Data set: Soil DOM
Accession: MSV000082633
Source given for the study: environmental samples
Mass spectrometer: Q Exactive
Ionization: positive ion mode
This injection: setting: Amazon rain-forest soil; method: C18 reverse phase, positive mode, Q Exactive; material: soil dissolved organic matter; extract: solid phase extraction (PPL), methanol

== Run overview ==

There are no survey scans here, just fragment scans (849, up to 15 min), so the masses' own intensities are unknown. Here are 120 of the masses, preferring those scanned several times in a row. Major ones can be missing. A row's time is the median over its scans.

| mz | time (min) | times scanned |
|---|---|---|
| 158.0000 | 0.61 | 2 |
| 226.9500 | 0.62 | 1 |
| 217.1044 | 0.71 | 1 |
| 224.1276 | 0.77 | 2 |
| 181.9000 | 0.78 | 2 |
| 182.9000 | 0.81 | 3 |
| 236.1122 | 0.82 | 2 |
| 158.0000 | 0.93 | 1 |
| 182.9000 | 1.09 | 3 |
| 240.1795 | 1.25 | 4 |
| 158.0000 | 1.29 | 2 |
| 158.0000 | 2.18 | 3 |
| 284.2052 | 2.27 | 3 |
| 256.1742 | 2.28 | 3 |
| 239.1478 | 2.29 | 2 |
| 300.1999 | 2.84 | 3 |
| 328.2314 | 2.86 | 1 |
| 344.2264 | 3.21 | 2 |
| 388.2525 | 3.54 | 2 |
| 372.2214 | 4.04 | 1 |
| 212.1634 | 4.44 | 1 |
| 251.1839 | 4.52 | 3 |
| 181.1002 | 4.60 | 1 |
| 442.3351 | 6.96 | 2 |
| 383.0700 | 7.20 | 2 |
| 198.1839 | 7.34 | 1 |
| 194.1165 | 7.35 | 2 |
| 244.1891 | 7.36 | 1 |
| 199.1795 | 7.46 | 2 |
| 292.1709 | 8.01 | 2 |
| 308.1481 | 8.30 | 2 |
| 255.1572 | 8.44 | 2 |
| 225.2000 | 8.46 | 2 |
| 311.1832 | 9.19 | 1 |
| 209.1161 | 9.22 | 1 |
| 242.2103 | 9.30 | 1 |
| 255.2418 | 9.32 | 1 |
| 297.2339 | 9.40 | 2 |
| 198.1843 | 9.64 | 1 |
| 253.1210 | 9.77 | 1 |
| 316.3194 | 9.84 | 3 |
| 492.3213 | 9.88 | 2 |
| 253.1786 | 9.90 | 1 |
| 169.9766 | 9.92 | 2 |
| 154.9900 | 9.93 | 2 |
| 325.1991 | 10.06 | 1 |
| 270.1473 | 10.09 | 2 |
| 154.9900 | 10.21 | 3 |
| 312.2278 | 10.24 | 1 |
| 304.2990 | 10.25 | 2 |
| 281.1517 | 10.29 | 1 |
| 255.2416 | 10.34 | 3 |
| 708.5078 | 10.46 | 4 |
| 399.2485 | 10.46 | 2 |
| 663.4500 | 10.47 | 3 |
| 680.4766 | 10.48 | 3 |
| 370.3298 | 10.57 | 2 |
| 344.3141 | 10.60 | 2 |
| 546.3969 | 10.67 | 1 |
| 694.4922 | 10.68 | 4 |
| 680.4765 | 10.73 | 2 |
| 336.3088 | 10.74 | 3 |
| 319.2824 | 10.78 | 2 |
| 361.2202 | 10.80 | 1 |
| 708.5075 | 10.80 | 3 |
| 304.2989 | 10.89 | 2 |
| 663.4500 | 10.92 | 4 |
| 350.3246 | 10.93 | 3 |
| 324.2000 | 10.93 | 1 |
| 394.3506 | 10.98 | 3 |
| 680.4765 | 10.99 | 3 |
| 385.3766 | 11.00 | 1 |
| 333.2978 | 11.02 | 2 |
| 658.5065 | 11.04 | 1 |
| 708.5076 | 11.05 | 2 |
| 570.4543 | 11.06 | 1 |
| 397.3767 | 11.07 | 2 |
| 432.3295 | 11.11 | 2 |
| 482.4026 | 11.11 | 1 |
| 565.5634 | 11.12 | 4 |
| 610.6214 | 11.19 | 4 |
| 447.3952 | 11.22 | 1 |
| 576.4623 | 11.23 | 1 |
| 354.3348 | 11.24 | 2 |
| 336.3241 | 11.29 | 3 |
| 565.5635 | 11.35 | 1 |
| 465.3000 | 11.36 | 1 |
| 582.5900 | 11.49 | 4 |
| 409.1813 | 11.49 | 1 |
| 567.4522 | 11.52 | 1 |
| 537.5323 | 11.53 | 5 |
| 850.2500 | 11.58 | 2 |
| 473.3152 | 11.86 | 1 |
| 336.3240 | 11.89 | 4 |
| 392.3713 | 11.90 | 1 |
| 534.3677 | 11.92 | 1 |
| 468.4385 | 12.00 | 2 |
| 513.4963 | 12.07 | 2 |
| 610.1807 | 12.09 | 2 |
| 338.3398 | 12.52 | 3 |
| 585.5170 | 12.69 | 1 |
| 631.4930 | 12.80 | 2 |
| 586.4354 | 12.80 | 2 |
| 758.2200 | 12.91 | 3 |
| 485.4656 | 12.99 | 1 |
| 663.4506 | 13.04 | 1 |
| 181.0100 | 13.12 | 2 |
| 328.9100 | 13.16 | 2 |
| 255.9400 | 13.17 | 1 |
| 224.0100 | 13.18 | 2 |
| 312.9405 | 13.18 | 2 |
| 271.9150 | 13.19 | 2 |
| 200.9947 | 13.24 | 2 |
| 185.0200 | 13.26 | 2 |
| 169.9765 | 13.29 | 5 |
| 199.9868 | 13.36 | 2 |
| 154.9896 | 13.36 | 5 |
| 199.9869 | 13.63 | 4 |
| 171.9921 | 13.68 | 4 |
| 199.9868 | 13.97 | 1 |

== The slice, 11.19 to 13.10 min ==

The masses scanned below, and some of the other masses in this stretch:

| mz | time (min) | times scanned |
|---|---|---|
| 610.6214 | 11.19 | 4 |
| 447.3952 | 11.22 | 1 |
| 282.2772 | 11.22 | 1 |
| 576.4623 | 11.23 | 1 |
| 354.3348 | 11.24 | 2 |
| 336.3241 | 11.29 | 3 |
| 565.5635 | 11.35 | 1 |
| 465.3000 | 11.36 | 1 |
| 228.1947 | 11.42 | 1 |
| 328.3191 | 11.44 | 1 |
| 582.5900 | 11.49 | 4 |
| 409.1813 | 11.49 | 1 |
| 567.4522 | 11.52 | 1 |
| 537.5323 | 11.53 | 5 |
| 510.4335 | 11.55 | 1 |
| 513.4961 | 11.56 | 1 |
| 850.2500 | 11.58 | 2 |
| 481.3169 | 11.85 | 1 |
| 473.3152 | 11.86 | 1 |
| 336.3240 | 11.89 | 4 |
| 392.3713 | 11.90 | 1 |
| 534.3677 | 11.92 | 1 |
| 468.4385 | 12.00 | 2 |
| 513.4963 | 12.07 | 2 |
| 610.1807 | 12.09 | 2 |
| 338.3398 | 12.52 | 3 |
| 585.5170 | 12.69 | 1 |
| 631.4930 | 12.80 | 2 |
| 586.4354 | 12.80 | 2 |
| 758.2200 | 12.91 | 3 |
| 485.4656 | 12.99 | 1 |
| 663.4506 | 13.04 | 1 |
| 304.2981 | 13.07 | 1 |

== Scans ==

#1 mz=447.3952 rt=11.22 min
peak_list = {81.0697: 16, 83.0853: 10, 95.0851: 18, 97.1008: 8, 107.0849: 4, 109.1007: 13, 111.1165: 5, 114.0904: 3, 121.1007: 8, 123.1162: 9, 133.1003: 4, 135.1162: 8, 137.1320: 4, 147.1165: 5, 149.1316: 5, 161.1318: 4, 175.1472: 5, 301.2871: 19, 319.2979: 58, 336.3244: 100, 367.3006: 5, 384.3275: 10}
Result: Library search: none. No confident formula. Small ions: 135.1162 C10H15+, 123.1162 C9H15+, 121.1007 C9H13+, 111.1165 C8H15+, 109.1007 C8H13+, 97.1008 C7H13+, 95.0851 C7H11+, 83.0853 C6H11+, 81.0697 C6H9+.

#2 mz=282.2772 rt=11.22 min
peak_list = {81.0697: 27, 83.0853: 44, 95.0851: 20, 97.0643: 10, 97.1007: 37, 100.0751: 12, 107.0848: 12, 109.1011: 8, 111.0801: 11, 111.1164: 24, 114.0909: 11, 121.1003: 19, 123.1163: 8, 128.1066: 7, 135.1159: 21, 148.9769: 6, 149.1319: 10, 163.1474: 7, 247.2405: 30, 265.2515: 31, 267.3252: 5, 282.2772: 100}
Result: The ion is C18H36NO+. Likely class: Fatty Acyls. May be an in-source fragment.
Peak assignments:
- 81.0697 C6H9+
- 83.0853 C6H11+
- 95.0851 C7H11+
- 97.0643 C6H9O+
- 97.1007 C7H13+
- 100.0751 C5H10NO+
- 107.0848 C8H11+
- 109.1011 C8H13+
- 111.0801 C7H11O+
- 111.1164 C8H15+
- 114.0909 C6H12NO+
- 121.1003 C9H13+
- 123.1163 C9H15+
- 128.1066 C7H14NO+
- 135.1159 C10H15+
- 149.1319 C11H17+
- 247.2405 C18H31+ (loss of H2O + NH3)
- 265.2515 C18H33O+ (loss of NH3)
- 282.2772 C18H36NO+ precursor

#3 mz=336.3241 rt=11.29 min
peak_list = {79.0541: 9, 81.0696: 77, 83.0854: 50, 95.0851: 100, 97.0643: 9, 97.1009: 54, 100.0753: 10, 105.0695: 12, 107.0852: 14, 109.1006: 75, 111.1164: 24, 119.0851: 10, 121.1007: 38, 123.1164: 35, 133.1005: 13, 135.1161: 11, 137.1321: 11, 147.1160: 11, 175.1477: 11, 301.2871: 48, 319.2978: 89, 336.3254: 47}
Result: The ion is C22H42NO+.
Peak assignments:
- 79.0541 C6H7+
- 81.0696 C6H9+
- 83.0854 C6H11+
- 95.0851 C7H11+
- 97.0643 C6H9O+
- 97.1009 C7H13+
- 100.0753 C5H10NO+
- 105.0695 C8H9+
- 107.0852 C8H11+
- 109.1006 C8H13+
- 111.1164 C8H15+
- 119.0851 C9H11+
- 121.1007 C9H13+
- 123.1164 C9H15+
- 133.1005 C10H13+
- 135.1161 C10H15+
- 137.1321 C10H17+
- 147.1160 C11H15+
- 175.1477 C13H19+
- 301.2871 C22H37+ (loss of H2O + NH3)
- 319.2978 C22H39O+ (loss of NH3)
- 336.3254 C22H42NO+ precursor

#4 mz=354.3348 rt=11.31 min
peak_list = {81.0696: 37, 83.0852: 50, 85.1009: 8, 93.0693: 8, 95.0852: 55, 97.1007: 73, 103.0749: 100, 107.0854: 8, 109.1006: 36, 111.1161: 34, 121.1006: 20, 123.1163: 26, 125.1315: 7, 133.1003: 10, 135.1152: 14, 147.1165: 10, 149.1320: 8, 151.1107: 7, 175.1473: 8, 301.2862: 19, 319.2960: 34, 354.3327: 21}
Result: The ion is C22H44NO2+.
Peak assignments:
- 81.0696 C6H9+
- 83.0852 C6H11+
- 85.1009 C6H13+
- 93.0693 C7H9+
- 95.0852 C7H11+
- 97.1007 C7H13+
- 103.0749 C5H11O2+
- 107.0854 C8H11+
- 109.1006 C8H13+
- 111.1161 C8H15+
- 121.1006 C9H13+
- 123.1163 C9H15+
- 125.1315 C9H17+
- 133.1003 C10H13+
- 147.1165 C11H15+
- 149.1320 C11H17+
- 151.1107 C10H15O+
- 175.1473 C13H19+
- 354.3327 C22H44NO2+ precursor

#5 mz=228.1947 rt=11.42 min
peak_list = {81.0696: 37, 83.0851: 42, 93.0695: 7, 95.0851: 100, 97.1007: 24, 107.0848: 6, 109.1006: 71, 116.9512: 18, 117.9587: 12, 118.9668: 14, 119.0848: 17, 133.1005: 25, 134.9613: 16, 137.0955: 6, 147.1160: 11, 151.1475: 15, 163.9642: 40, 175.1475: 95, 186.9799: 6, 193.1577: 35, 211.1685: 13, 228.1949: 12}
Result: The ion is C13H26NO2+. Likely class: Fatty Acyls.
Peak assignments:
- 81.0696 C6H9+
- 83.0851 C6H11+
- 93.0695 C7H9+
- 95.0851 C7H11+
- 97.1007 C7H13+
- 107.0848 C8H11+
- 109.1006 C8H13+
- 119.0848 C9H11+
- 133.1005 C10H13+
- 147.1160 C11H15+
- 151.1475 C11H19+ (loss of C2H7NO2)
- 175.1475 C13H19+ (loss of 2 H2O + NH3)
- 193.1577 C13H21O+ (loss of H2O + NH3)
- 211.1685 C13H23O2+ (loss of NH3)
- 228.1949 C13H26NO2+ precursor

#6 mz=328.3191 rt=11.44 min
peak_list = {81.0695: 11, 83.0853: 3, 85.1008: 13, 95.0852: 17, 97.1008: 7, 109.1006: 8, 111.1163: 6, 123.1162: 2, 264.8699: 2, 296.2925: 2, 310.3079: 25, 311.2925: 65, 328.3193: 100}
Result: The ion is C20H42NO2+. Likely class: Organonitrogen compounds.
Peak assignments:
- 81.0695 C6H9+
- 83.0853 C6H11+
- 85.1008 C6H13+
- 95.0852 C7H11+
- 97.1008 C7H13+
- 109.1006 C8H13+
- 111.1163 C8H15+
- 311.2925 C20H39O2+ (loss of NH3)
- 328.3193 C20H42NO2+ precursor

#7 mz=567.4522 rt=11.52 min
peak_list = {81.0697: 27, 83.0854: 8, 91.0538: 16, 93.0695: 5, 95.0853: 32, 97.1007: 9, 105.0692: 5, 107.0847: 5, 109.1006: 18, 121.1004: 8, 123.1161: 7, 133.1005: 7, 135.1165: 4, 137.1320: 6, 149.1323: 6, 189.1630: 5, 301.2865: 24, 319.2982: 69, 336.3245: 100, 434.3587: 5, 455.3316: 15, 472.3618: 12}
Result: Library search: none. No confident formula. Small ions: 149.1323 C11H17+, 137.1320 C10H17+, 133.1005 C10H13+, 123.1161 C9H15+, 121.1004 C9H13+, 109.1006 C8H13+, 107.0847 C8H11+, 97.1007 C7H13+, 95.0853 C7H11+, 91.0538 C7H7+, 83.0854 C6H11+, 81.0697 C6H9+. Commonly read as 91.0538 (benzyl or tropylium), though other structures fit.

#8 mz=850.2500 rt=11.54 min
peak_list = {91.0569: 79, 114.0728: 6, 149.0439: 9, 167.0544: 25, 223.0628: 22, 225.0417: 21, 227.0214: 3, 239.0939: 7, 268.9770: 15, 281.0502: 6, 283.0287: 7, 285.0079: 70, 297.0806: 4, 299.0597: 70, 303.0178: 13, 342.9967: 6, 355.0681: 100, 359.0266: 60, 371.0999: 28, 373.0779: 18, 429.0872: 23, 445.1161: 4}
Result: Likely siloxane background ion.

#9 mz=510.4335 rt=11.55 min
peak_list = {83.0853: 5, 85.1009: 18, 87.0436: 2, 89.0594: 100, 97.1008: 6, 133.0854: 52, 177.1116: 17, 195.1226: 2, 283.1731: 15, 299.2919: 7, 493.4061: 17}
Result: [M+NH4]+ of C27H56O7; a weak lead is CCCCCCCCCCCCCCCOCCOCCOCCOCCOCCOCCO or something close to it. Likely class: Organooxygen compounds.
Peak assignments:
- 83.0853 C6H11+
- 85.1009 C6H13+
- 97.1008 C7H13+
- 283.1731 C12H27O7+
- 493.4061 C27H57O7+ (loss of NH3)

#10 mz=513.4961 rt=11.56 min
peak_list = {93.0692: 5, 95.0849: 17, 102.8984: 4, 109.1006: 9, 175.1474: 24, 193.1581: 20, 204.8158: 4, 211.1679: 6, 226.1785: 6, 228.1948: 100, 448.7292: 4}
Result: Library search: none. Candidate ion formulas, none certain: C31H65N2O3+ 0.78. If right, neutral C31H64N2O3, [M+H]+. If C31H65N2O3+: fragment formulas: 228.1948 C13H26NO2+, 226.1785 C13H24NO2+, 211.1679 C13H23O2+, 193.1581 C13H21O+, 175.1474 C13H19+, 109.1006 C8H13+, 95.0849 C7H11+, 93.0692 C7H9+.

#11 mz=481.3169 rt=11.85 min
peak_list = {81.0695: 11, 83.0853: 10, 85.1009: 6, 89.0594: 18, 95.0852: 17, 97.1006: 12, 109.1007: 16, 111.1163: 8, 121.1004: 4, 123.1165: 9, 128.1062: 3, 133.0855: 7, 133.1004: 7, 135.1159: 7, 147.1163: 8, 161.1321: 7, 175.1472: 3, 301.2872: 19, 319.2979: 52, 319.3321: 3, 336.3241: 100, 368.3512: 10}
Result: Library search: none. No confident formula. Small ions: 161.1321 C12H17+, 147.1163 C11H15+, 135.1159 C10H15+, 133.1004 C10H13+, 133.0855 C6H13O3+, 123.1165 C9H15+, 111.1163 C8H15+, 109.1007 C8H13+, 97.1006 C7H13+, 95.0852 C7H11+, 89.0594 C4H9O2+, 85.1009 C6H13+, 83.0853 C6H11+, 81.0695 C6H9+. Commonly read as 89.0594 (polyethylene glycol unit), though other structures fit.

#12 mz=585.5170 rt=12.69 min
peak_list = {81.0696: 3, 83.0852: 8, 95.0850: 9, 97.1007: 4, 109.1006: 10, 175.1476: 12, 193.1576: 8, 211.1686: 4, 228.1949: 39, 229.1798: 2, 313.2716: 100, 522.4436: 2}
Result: Formula only (level 4): ion C34H69N2O5+; adduct uncertain.
Peak assignments:
- 83.0852 C6H11+
- 95.0850 C7H11+
- 97.1007 C7H13+
- 109.1006 C8H13+
- 175.1476 C13H19+
- 193.1576 C13H21O+
- 228.1949 C13H26NO2+
- 313.2716 C19H37O3+

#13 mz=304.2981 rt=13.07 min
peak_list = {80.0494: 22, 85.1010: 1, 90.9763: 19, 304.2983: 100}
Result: Cetylpyridinium, CCCCCCCCCCCCCCCC[n+]1ccccc1 or a close isomer (C21H38N, [M]+). Likely class: Pyridines and derivatives.
Peak assignments:
- 80.0494 C5H6N+
- 304.2983 C21H38N+ precursor

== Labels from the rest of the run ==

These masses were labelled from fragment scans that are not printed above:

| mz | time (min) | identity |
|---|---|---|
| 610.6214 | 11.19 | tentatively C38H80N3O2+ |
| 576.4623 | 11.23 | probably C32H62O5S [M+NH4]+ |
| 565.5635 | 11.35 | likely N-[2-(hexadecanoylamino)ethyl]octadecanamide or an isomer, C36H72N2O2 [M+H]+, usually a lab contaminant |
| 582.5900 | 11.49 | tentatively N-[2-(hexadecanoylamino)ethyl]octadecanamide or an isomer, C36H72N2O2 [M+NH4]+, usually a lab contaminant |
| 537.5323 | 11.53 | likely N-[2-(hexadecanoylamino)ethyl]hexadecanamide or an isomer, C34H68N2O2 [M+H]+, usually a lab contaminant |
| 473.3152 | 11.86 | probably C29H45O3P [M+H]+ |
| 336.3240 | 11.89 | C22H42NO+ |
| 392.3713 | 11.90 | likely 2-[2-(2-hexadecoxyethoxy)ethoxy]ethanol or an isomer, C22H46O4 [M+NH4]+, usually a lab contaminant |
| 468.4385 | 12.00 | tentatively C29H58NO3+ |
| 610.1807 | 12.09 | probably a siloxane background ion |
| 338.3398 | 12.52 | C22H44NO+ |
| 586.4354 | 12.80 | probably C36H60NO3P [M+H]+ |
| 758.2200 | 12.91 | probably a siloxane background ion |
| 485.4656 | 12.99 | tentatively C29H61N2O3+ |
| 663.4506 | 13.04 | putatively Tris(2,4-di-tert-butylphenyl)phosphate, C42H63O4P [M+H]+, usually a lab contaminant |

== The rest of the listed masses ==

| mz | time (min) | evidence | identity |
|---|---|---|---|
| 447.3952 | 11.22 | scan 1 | no label |
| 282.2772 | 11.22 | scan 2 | C18H36NO+ |
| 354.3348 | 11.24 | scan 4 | C22H44NO2+ |
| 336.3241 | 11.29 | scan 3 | C22H42NO+ |
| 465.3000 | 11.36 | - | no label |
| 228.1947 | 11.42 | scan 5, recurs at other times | C13H26NO2+ (perhaps background, or a peak's tail) |
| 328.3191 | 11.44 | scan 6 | C20H42NO2+ |
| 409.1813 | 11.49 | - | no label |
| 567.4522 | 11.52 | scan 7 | no label |
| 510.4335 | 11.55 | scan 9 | tentatively CCCCCCCCCCCCCCCOCCOCCOCCOCCOCCOCCO or an isomer, C27H56O7 [M+NH4]+, usually a lab contaminant |
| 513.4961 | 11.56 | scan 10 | no label |
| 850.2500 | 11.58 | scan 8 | probably a siloxane background ion |
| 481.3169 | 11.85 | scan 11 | no label |
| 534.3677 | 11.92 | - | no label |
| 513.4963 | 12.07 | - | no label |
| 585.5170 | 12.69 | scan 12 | C34H69N2O5+ |
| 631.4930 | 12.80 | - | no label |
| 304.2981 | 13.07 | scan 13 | Cetylpyridinium or an isomer, C21H38N [M]+, usually a lab contaminant |